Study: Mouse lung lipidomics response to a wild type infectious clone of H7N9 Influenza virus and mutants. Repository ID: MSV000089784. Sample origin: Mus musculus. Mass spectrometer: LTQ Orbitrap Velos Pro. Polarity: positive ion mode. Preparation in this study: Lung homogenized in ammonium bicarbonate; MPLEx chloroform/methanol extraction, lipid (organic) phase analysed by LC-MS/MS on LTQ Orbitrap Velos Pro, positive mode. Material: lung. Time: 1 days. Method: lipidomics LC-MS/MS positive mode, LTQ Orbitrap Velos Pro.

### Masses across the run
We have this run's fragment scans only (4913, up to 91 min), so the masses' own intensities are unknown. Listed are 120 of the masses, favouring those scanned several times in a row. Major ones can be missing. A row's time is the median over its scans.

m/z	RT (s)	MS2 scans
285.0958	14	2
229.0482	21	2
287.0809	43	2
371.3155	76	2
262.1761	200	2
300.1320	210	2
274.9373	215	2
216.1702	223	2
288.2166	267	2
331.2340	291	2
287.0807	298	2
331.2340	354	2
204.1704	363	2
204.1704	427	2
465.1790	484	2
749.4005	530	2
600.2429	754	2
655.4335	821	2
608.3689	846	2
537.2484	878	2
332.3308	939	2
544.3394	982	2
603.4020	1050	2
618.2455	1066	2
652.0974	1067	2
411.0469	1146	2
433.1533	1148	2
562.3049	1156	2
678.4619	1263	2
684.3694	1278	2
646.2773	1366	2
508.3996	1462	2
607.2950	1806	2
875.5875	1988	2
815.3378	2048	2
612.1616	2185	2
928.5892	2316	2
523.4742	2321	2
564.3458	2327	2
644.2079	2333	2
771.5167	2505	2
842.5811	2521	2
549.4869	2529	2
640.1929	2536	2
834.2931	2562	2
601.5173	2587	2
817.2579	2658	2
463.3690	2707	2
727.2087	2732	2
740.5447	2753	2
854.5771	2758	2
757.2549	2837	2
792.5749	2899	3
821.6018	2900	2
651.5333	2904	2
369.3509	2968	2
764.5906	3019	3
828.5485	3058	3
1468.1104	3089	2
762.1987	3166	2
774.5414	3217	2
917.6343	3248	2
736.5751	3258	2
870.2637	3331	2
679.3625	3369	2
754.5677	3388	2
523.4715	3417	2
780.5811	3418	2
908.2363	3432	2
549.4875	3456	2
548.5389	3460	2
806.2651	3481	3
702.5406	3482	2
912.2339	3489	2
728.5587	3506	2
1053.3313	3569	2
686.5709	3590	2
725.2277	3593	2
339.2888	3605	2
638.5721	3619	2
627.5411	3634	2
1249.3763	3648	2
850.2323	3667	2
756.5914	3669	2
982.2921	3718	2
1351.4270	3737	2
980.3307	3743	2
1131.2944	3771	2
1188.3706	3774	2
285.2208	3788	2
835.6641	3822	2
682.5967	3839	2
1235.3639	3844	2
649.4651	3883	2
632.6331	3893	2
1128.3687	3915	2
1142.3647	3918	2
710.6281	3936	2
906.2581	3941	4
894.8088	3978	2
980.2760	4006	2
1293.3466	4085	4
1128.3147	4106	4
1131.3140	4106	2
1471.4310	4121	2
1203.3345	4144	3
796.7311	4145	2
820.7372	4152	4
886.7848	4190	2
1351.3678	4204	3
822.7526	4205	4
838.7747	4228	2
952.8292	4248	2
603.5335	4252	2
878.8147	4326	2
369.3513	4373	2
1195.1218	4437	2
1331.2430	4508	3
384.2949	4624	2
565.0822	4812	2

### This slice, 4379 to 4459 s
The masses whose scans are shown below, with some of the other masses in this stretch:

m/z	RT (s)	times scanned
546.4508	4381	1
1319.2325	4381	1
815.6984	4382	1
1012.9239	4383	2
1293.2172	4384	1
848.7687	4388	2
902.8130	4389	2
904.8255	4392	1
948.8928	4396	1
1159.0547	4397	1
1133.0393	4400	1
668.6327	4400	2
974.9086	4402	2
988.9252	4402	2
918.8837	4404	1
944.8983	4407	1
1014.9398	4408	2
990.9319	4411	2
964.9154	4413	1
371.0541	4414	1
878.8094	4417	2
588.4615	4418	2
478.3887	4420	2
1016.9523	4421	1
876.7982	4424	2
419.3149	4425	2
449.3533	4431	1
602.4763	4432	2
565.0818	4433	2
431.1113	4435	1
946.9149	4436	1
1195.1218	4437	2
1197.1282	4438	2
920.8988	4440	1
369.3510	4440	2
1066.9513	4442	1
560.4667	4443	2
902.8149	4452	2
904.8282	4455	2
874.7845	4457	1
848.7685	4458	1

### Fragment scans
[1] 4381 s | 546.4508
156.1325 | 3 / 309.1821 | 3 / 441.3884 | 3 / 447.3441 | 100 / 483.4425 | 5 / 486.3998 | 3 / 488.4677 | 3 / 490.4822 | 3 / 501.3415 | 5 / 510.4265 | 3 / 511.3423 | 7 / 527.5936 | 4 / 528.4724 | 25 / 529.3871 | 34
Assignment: Best ion formula, uncertain: C34H60NO4+. This scan alone may not settle the call.

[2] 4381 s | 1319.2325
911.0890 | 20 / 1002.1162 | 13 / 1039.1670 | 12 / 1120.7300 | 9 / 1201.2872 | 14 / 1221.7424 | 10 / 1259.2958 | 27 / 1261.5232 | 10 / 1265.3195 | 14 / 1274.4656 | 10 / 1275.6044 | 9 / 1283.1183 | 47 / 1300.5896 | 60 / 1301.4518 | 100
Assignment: Best ion formula, uncertain: C90H160NO4+. This ion alone may not settle the call.

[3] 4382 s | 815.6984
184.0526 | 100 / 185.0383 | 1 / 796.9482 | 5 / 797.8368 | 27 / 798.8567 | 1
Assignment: Likely the lipid SM 42:1;O2 (C47H95N2O6P, [M+H]+).

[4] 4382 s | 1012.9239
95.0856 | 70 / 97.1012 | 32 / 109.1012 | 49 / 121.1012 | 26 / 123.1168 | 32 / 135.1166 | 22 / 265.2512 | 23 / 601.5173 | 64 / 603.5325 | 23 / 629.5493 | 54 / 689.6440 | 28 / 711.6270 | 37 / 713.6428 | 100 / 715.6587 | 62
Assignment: [M+NH4]+ of TG 62:4, C65H118O6 (rule-based lipid annotation). Sum composition; the individual chains are not resolved.
Peaks: 95.0856 = C7H11+; 97.1012 = C7H13+; 109.1012 = C8H13+; 121.1012 = C9H13+; 123.1168 = C9H15+; 135.1166 = C10H15+; 601.5173 = C39H69O4+; 603.5325 = C39H71O4+; 629.5493 = C41H73O4+; 689.6440 = C45H85O4+; 711.6270 = C47H83O4+; 713.6428 = C47H85O4+; 715.6587 = C47H87O4+

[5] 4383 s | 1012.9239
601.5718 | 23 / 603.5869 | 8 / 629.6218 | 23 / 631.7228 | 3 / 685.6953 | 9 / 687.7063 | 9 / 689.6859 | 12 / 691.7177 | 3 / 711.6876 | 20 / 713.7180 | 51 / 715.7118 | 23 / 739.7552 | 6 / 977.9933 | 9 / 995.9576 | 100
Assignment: Best ion formula, uncertain: C65H122NO6+.

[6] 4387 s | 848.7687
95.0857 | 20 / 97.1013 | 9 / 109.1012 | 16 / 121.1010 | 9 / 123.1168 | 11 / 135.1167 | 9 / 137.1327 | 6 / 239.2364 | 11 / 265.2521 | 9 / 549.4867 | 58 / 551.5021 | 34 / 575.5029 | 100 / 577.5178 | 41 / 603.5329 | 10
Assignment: triacylglycerol; TG 50:2; C53H98O6; [M+NH4]+.
Peaks: 95.0857 = C7H11+; 97.1013 = C7H13+; 109.1012 = C8H13+; 121.1010 = C9H13+; 123.1168 = C9H15+; 135.1167 = C10H15+; 137.1327 = C10H17+; 239.2364 = C16H31O+; 265.2521 = C18H33O+; 549.4867 = C35H65O4+; 551.5021 = C35H67O4+; 575.5029 = C37H67O4+; 577.5178 = C37H69O4+; 603.5329 = C39H71O4+

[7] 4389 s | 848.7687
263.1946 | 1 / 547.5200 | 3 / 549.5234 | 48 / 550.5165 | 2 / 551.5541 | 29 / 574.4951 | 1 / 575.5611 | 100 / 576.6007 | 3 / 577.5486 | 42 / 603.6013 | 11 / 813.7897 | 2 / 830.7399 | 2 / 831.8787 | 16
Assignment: The ion is C53H102NO6+. Class: Glycerolipids. This scan alone may not settle the call.
Peaks: 549.5234 = C36H69O3+

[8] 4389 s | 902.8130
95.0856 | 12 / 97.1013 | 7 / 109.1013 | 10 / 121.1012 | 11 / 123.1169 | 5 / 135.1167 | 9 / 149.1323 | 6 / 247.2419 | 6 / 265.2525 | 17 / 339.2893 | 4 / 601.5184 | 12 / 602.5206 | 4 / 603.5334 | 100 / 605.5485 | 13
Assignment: [M+NH4]+ of TG 54:3, C57H104O6 (rule-based lipid annotation). Only the total of carbons and double bonds is known.
Peaks: 95.0856 = C7H11+; 97.1013 = C7H13+; 109.1013 = C8H13+; 121.1012 = C9H13+; 123.1169 = C9H15+; 135.1167 = C10H15+; 149.1323 = C11H17+; 247.2419 = C18H31+; 265.2525 = C18H33O+; 601.5184 = C39H69O4+; 603.5334 = C39H71O4+; 605.5485 = C39H73O4+

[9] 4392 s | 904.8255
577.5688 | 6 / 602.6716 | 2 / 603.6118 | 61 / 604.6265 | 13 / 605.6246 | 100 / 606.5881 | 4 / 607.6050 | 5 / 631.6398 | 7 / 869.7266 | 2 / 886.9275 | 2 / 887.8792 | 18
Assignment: Best ion formula, uncertain: C57H108NO6+.

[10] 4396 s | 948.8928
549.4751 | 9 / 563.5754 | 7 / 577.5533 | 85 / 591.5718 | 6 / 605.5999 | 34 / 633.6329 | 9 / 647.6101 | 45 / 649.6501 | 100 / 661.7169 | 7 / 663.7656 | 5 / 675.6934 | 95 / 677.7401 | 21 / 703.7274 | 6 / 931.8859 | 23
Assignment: The ion is C60H118NO6+.
Peaks: 563.5754 = C38H75O2+; 577.5533 = C38H73O3+; 591.5718 = C39H75O3+; 649.6501 = C43H85O3+

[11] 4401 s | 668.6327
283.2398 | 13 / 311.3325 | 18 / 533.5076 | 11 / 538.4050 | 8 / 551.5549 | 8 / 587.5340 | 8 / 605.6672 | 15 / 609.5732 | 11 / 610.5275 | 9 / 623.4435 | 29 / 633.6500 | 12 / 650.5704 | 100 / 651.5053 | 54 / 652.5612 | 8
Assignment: Best ion formula, uncertain: C45H82NO2+. This scan alone may not settle the call.

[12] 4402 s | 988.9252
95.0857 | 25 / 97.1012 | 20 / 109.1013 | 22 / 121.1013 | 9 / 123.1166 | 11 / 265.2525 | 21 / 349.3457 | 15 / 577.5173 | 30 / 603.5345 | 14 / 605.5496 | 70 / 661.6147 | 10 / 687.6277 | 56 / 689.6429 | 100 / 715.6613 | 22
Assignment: Lipid: TG 60:2 (C63H118O6, [M+NH4]+).
Peaks: 95.0857 = C7H11+; 97.1012 = C7H13+; 109.1013 = C8H13+; 121.1013 = C9H13+; 123.1166 = C9H15+; 265.2525 = C18H33O+; 349.3457 = C24H45O+; 577.5173 = C37H69O4+; 603.5345 = C39H71O4+; 605.5496 = C39H73O4+; 661.6147 = C43H81O4+; 687.6277 = C45H83O4+; 689.6429 = C45H85O4+; 715.6613 = C47H87O4+

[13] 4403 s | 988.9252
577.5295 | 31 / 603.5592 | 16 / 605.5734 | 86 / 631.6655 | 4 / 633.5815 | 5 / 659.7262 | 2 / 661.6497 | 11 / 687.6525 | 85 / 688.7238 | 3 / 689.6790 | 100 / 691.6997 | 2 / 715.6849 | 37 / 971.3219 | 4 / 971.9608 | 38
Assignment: Best ion formula, uncertain: C63H122NO6+. Class: Glycerolipids.
Peaks: 603.5592 = C39H73NO3+•; 633.5815 = C41H77O4+; 661.6497 = C44H85O3+; 689.6790 = C46H89O3+; 715.6849 = C47H89NO3+•

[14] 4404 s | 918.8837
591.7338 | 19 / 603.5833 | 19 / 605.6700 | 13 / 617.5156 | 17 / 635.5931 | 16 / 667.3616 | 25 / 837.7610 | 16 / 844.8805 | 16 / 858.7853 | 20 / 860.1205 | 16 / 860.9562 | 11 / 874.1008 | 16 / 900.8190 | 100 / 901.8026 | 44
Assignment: Best ion formula, uncertain: C59H116NO5+. This scan alone may not settle the call.

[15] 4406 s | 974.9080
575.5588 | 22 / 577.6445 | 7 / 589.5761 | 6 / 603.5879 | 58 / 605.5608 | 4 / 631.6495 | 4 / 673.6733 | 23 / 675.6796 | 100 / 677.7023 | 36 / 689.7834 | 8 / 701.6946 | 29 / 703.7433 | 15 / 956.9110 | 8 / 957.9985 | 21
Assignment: Best ion formula, uncertain: C62H120NO6+.

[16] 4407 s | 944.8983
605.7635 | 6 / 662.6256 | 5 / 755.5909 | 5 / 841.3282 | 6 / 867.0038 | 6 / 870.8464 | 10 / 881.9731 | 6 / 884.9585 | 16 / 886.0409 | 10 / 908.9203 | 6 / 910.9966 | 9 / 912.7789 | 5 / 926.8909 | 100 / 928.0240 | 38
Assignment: Ion C61H118NO5+, likely [M+H]+ of C61H117NO5; structure open.
Structure candidates for C61H117NO5 [M+H]+, most likely first: CCCCCCCCC=CCCCCCCCCCC(=O)OCCCCCCCCCCCCCCCCCCCCC(=O)NC(CO)C(O)C=CCCCCCCCCCCCCCCC 0.05; CCCCCCCCCC=CCCCCCCCC(=O)OCCCCCCCCCCCCCCCCCCCCCCC(=O)NC(CO)C(O)C=CCCCCCCCCCCCCCC 0.05; CCCCCCCCCC=CCCCCCCCCCC(=O)OCCCCCCCCCCCCCCCCCCC(=O)NC(CO)C(O)C=CCCCCCCCCCCCCCCCC 0.05; CCCCC=CCCCCCCCC(=O)OCCCCCCCCCCCCCCCCCCCCCCCCCCCCCCCCC(=O)NC(CO)C(O)C=CCCCCCCCCC 0.04; CCCCCCCCC=CCCCCCCCC(=O)OCCCCCCCCCCCCCCCCCCCCCCCCC(=O)NC(CO)C(O)C=CCCCCCCCCCCCCC 0.04; none of these 0.77
Peaks: 926.8909 = C61H116NO4+ loss of H2O

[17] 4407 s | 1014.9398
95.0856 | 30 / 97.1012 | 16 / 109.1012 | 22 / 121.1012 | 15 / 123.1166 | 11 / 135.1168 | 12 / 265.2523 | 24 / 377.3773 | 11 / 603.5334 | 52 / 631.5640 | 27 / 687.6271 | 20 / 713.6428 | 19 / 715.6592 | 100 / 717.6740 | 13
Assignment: Lipid: TG 62:3 (C65H120O6, [M+NH4]+).
Peaks: 95.0856 = C7H11+; 97.1012 = C7H13+; 109.1012 = C8H13+; 121.1012 = C9H13+; 123.1166 = C9H15+; 135.1168 = C10H15+; 265.2523 = C18H33O+; 377.3773 = C26H49O+; 603.5334 = C39H71O4+; 631.5640 = C41H75O4+; 687.6271 = C45H83O4+; 713.6428 = C47H85O4+; 715.6592 = C47H87O4+; 717.6740 = C47H89O4+

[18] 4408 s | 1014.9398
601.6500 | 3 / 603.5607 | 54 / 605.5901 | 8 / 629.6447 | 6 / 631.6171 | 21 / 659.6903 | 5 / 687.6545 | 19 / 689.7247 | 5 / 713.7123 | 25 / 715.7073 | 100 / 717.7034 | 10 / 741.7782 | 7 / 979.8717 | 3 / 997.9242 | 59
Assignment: The ion is C65H124NO6+. This scan alone may not settle the call.

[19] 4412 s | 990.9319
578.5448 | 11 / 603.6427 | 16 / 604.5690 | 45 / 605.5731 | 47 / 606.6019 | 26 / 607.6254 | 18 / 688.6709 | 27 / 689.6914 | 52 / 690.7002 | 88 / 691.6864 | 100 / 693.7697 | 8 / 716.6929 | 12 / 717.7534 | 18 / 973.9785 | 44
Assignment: Best ion formula, uncertain: C63H122NO6+. What was isolated is the M+2 isotope of that ion.

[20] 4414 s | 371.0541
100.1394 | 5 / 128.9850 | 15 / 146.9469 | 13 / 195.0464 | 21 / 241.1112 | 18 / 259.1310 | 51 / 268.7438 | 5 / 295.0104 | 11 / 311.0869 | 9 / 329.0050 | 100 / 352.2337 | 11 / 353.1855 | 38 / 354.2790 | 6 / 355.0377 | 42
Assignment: Reads as metal adduct ion. This scan alone may not settle the call.

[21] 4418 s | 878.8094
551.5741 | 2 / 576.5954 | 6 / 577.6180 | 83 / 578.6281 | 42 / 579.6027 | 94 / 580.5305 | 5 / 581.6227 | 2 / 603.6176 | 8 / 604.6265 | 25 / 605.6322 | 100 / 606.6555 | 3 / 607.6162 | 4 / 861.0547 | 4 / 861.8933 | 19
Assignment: Best ion formula, uncertain: C55H106NO6+. What was isolated is the M+2 isotope of that ion.

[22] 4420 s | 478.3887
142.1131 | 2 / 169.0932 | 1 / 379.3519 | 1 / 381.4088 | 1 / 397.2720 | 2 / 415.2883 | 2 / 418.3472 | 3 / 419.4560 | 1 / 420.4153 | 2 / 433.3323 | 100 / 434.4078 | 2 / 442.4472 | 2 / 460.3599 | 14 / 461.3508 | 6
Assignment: Formula candidates: C29H52NO4+ 0.41. Mass differences fit C2H7N to 433.3323.

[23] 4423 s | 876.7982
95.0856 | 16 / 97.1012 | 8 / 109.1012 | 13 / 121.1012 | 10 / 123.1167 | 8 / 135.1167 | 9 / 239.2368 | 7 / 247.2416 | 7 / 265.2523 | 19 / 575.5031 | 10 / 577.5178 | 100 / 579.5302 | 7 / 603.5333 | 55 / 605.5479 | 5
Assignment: [M+NH4]+ of TG 52:2, C55H102O6 (rule-based lipid annotation).
Peaks: 95.0856 = C7H11+; 97.1012 = C7H13+; 109.1012 = C8H13+; 121.1012 = C9H13+; 123.1167 = C9H15+; 135.1167 = C10H15+; 239.2368 = C16H31O+; 247.2416 = C18H31+; 265.2523 = C18H33O+; 575.5031 = C37H67O4+; 577.5178 = C37H69O4+; 603.5333 = C39H71O4+; 605.5479 = C39H73O4+

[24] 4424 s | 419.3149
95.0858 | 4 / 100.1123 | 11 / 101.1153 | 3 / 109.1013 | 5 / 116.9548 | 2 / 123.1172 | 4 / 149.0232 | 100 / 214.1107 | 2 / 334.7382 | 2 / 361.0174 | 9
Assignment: Ion C26H43O4+, likely [M+H]+ of C26H42O4; structure open.
Peaks: 95.0858 = C7H11+; 109.1013 = C8H13+; 149.0232 = C8H5O3+

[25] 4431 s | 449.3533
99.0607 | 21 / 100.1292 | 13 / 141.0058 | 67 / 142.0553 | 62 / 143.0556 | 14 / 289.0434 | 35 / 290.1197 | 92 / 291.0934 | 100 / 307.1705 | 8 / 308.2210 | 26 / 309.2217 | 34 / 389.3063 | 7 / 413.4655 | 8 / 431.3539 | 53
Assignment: Best ion formula, uncertain: C28H47O4+. What was isolated is the M+2 isotope of that ion.

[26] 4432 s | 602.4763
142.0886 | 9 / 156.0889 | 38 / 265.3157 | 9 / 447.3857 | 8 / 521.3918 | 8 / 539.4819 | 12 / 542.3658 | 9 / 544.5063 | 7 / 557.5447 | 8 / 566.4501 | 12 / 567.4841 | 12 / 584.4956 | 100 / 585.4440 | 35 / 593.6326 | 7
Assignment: Best ion formula, uncertain: C37H64NO5+.

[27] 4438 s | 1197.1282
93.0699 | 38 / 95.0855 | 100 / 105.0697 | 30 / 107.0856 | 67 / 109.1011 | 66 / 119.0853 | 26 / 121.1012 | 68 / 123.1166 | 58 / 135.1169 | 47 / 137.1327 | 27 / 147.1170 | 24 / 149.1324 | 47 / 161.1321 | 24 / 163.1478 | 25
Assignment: By mass alone: 163.1478 C12H19+, 161.1321 C12H17+, 149.1324 C11H17+, 147.1170 C11H15+, 137.1327 C10H17+, 135.1169 C10H15+, 123.1166 C9H15+, 121.1012 C9H13+, 119.0853 C9H11+, 109.1011 C8H13+, 107.0856 C8H11+, 105.0697 C8H9+, 95.0855 C7H11+, 93.0699 C7H9+.

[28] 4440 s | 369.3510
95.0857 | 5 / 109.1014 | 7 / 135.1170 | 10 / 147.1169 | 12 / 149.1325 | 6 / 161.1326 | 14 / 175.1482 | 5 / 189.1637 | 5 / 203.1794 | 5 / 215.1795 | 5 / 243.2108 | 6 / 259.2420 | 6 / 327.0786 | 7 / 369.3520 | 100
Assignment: The ion is C27H45+.
Peaks: 95.0857 = C7H11+; 109.1014 = C8H13+; 135.1170 = C10H15+; 147.1169 = C11H15+; 149.1325 = C11H17+; 161.1326 = C12H17+; 175.1482 = C13H19+; 189.1637 = C14H21+; 203.1794 = C15H23+; 215.1795 = C16H23+; 243.2108 = C18H27+; 259.2420 = C19H31+; 369.3520 = precursor

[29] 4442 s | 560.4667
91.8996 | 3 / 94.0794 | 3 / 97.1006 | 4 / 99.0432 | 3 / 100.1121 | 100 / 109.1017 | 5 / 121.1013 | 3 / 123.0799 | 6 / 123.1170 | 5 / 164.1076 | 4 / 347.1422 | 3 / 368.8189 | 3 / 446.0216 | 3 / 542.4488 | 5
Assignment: The ion is C35H62NO4+.
Peaks: 100.1121 = C6H14N+; 109.1017 = C8H13+; 123.0799 = C8H11O+; 123.1170 = C9H15+

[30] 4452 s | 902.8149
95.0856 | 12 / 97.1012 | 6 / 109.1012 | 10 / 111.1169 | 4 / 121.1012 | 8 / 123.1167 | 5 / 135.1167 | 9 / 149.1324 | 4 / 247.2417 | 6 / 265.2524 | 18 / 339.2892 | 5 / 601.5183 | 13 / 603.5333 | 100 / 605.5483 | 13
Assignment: Level 3: TG 54:3 | C57H104O6 | [M+NH4]+.
Peaks: 95.0856 = C7H11+; 97.1012 = C7H13+; 109.1012 = C8H13+; 111.1169 = C8H15+; 121.1012 = C9H13+; 123.1167 = C9H15+; 135.1167 = C10H15+; 149.1324 = C11H17+; 247.2417 = C18H31+; 265.2524 = C18H33O+; 339.2892 = C21H39O3+; 601.5183 = C39H69O4+; 603.5333 = C39H71O4+; 605.5483 = C39H73O4+

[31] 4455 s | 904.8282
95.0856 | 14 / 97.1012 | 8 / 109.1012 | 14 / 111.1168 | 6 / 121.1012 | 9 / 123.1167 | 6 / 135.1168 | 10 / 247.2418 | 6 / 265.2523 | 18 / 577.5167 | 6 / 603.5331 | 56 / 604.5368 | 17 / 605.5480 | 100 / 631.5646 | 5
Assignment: triacylglycerol; TG 54:2; C57H106O6; [M+NH4]+.
Peaks: 95.0856 = C7H11+; 97.1012 = C7H13+; 109.1012 = C8H13+; 111.1168 = C8H15+; 121.1012 = C9H13+; 123.1167 = C9H15+; 135.1168 = C10H15+; 247.2418 = C18H31+; 265.2523 = C18H33O+; 577.5167 = C37H69O4+; 603.5331 = C39H71O4+; 605.5480 = C39H73O4+; 631.5646 = C41H75O4+

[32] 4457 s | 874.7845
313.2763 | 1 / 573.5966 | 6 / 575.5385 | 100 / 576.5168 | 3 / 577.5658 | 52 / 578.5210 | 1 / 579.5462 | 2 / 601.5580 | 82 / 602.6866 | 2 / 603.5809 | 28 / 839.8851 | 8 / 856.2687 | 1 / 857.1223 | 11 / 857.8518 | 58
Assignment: Best ion formula, uncertain: C55H104NO6+.
Peaks: 573.5966 = C40H77O+; 575.5385 = C38H71O3+; 601.5580 = C40H73O3+

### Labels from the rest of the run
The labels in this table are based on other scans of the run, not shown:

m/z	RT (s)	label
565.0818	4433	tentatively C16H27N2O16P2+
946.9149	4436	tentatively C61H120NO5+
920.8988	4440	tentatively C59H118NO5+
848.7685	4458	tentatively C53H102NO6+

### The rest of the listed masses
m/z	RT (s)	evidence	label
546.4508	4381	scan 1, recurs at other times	tentatively C34H60NO4+ (perhaps background, or a peak's tail)
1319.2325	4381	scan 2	tentatively C90H160NO4+
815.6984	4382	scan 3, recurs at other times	likely SM 42:1;O2, C47H95N2O6P [M+H]+ (perhaps background, or a peak's tail)
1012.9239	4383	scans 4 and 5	TG 62:4, C65H118O6 [M+NH4]+
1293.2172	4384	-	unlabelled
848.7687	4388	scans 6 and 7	TG 50:2, C53H98O6 [M+NH4]+
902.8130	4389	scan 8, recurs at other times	TG 54:3, C57H104O6 [M+NH4]+ (perhaps background, or a peak's tail)
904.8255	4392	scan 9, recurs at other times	perhaps an isotope peak of C57H108NO6+ (perhaps background, or a peak's tail)
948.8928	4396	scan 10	C60H118NO6+
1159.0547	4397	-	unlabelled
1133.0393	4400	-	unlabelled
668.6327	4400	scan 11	tentatively C45H82NO2+
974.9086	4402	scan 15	tentatively C62H120NO6+
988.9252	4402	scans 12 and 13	TG 60:2, C63H118O6 [M+NH4]+
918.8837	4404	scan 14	tentatively C59H116NO5+
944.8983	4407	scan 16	probably C61H117NO5 [M+H]+
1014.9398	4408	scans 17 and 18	TG 62:3, C65H120O6 [M+NH4]+
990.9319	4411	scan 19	perhaps an isotope peak of C63H122NO6+
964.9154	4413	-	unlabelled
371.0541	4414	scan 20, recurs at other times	probably a metal adduct ion (perhaps background, or a peak's tail)
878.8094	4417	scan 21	perhaps an isotope peak of C55H106NO6+
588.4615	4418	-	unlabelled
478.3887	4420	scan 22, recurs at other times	unlabelled (perhaps background, or a peak's tail)
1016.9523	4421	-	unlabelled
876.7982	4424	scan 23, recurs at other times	TG 52:2, C55H102O6 [M+NH4]+ (perhaps background, or a peak's tail)
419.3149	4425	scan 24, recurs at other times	probably C26H42O4 [M+H]+ (perhaps background, or a peak's tail)
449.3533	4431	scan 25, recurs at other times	perhaps an isotope peak of C28H47O4+ (perhaps background, or a peak's tail)
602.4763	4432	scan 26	tentatively C37H64NO5+
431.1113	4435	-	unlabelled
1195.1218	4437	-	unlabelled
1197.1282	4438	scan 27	unlabelled
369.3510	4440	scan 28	C27H45+
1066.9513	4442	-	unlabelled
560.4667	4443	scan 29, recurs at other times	C35H62NO4+ (perhaps background, or a peak's tail)
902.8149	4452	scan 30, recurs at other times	TG 54:3, C57H104O6 [M+NH4]+ (perhaps background, or a peak's tail)
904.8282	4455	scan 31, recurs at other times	TG 54:2, C57H106O6 [M+NH4]+ (perhaps background, or a peak's tail)
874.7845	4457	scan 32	tentatively C55H104NO6+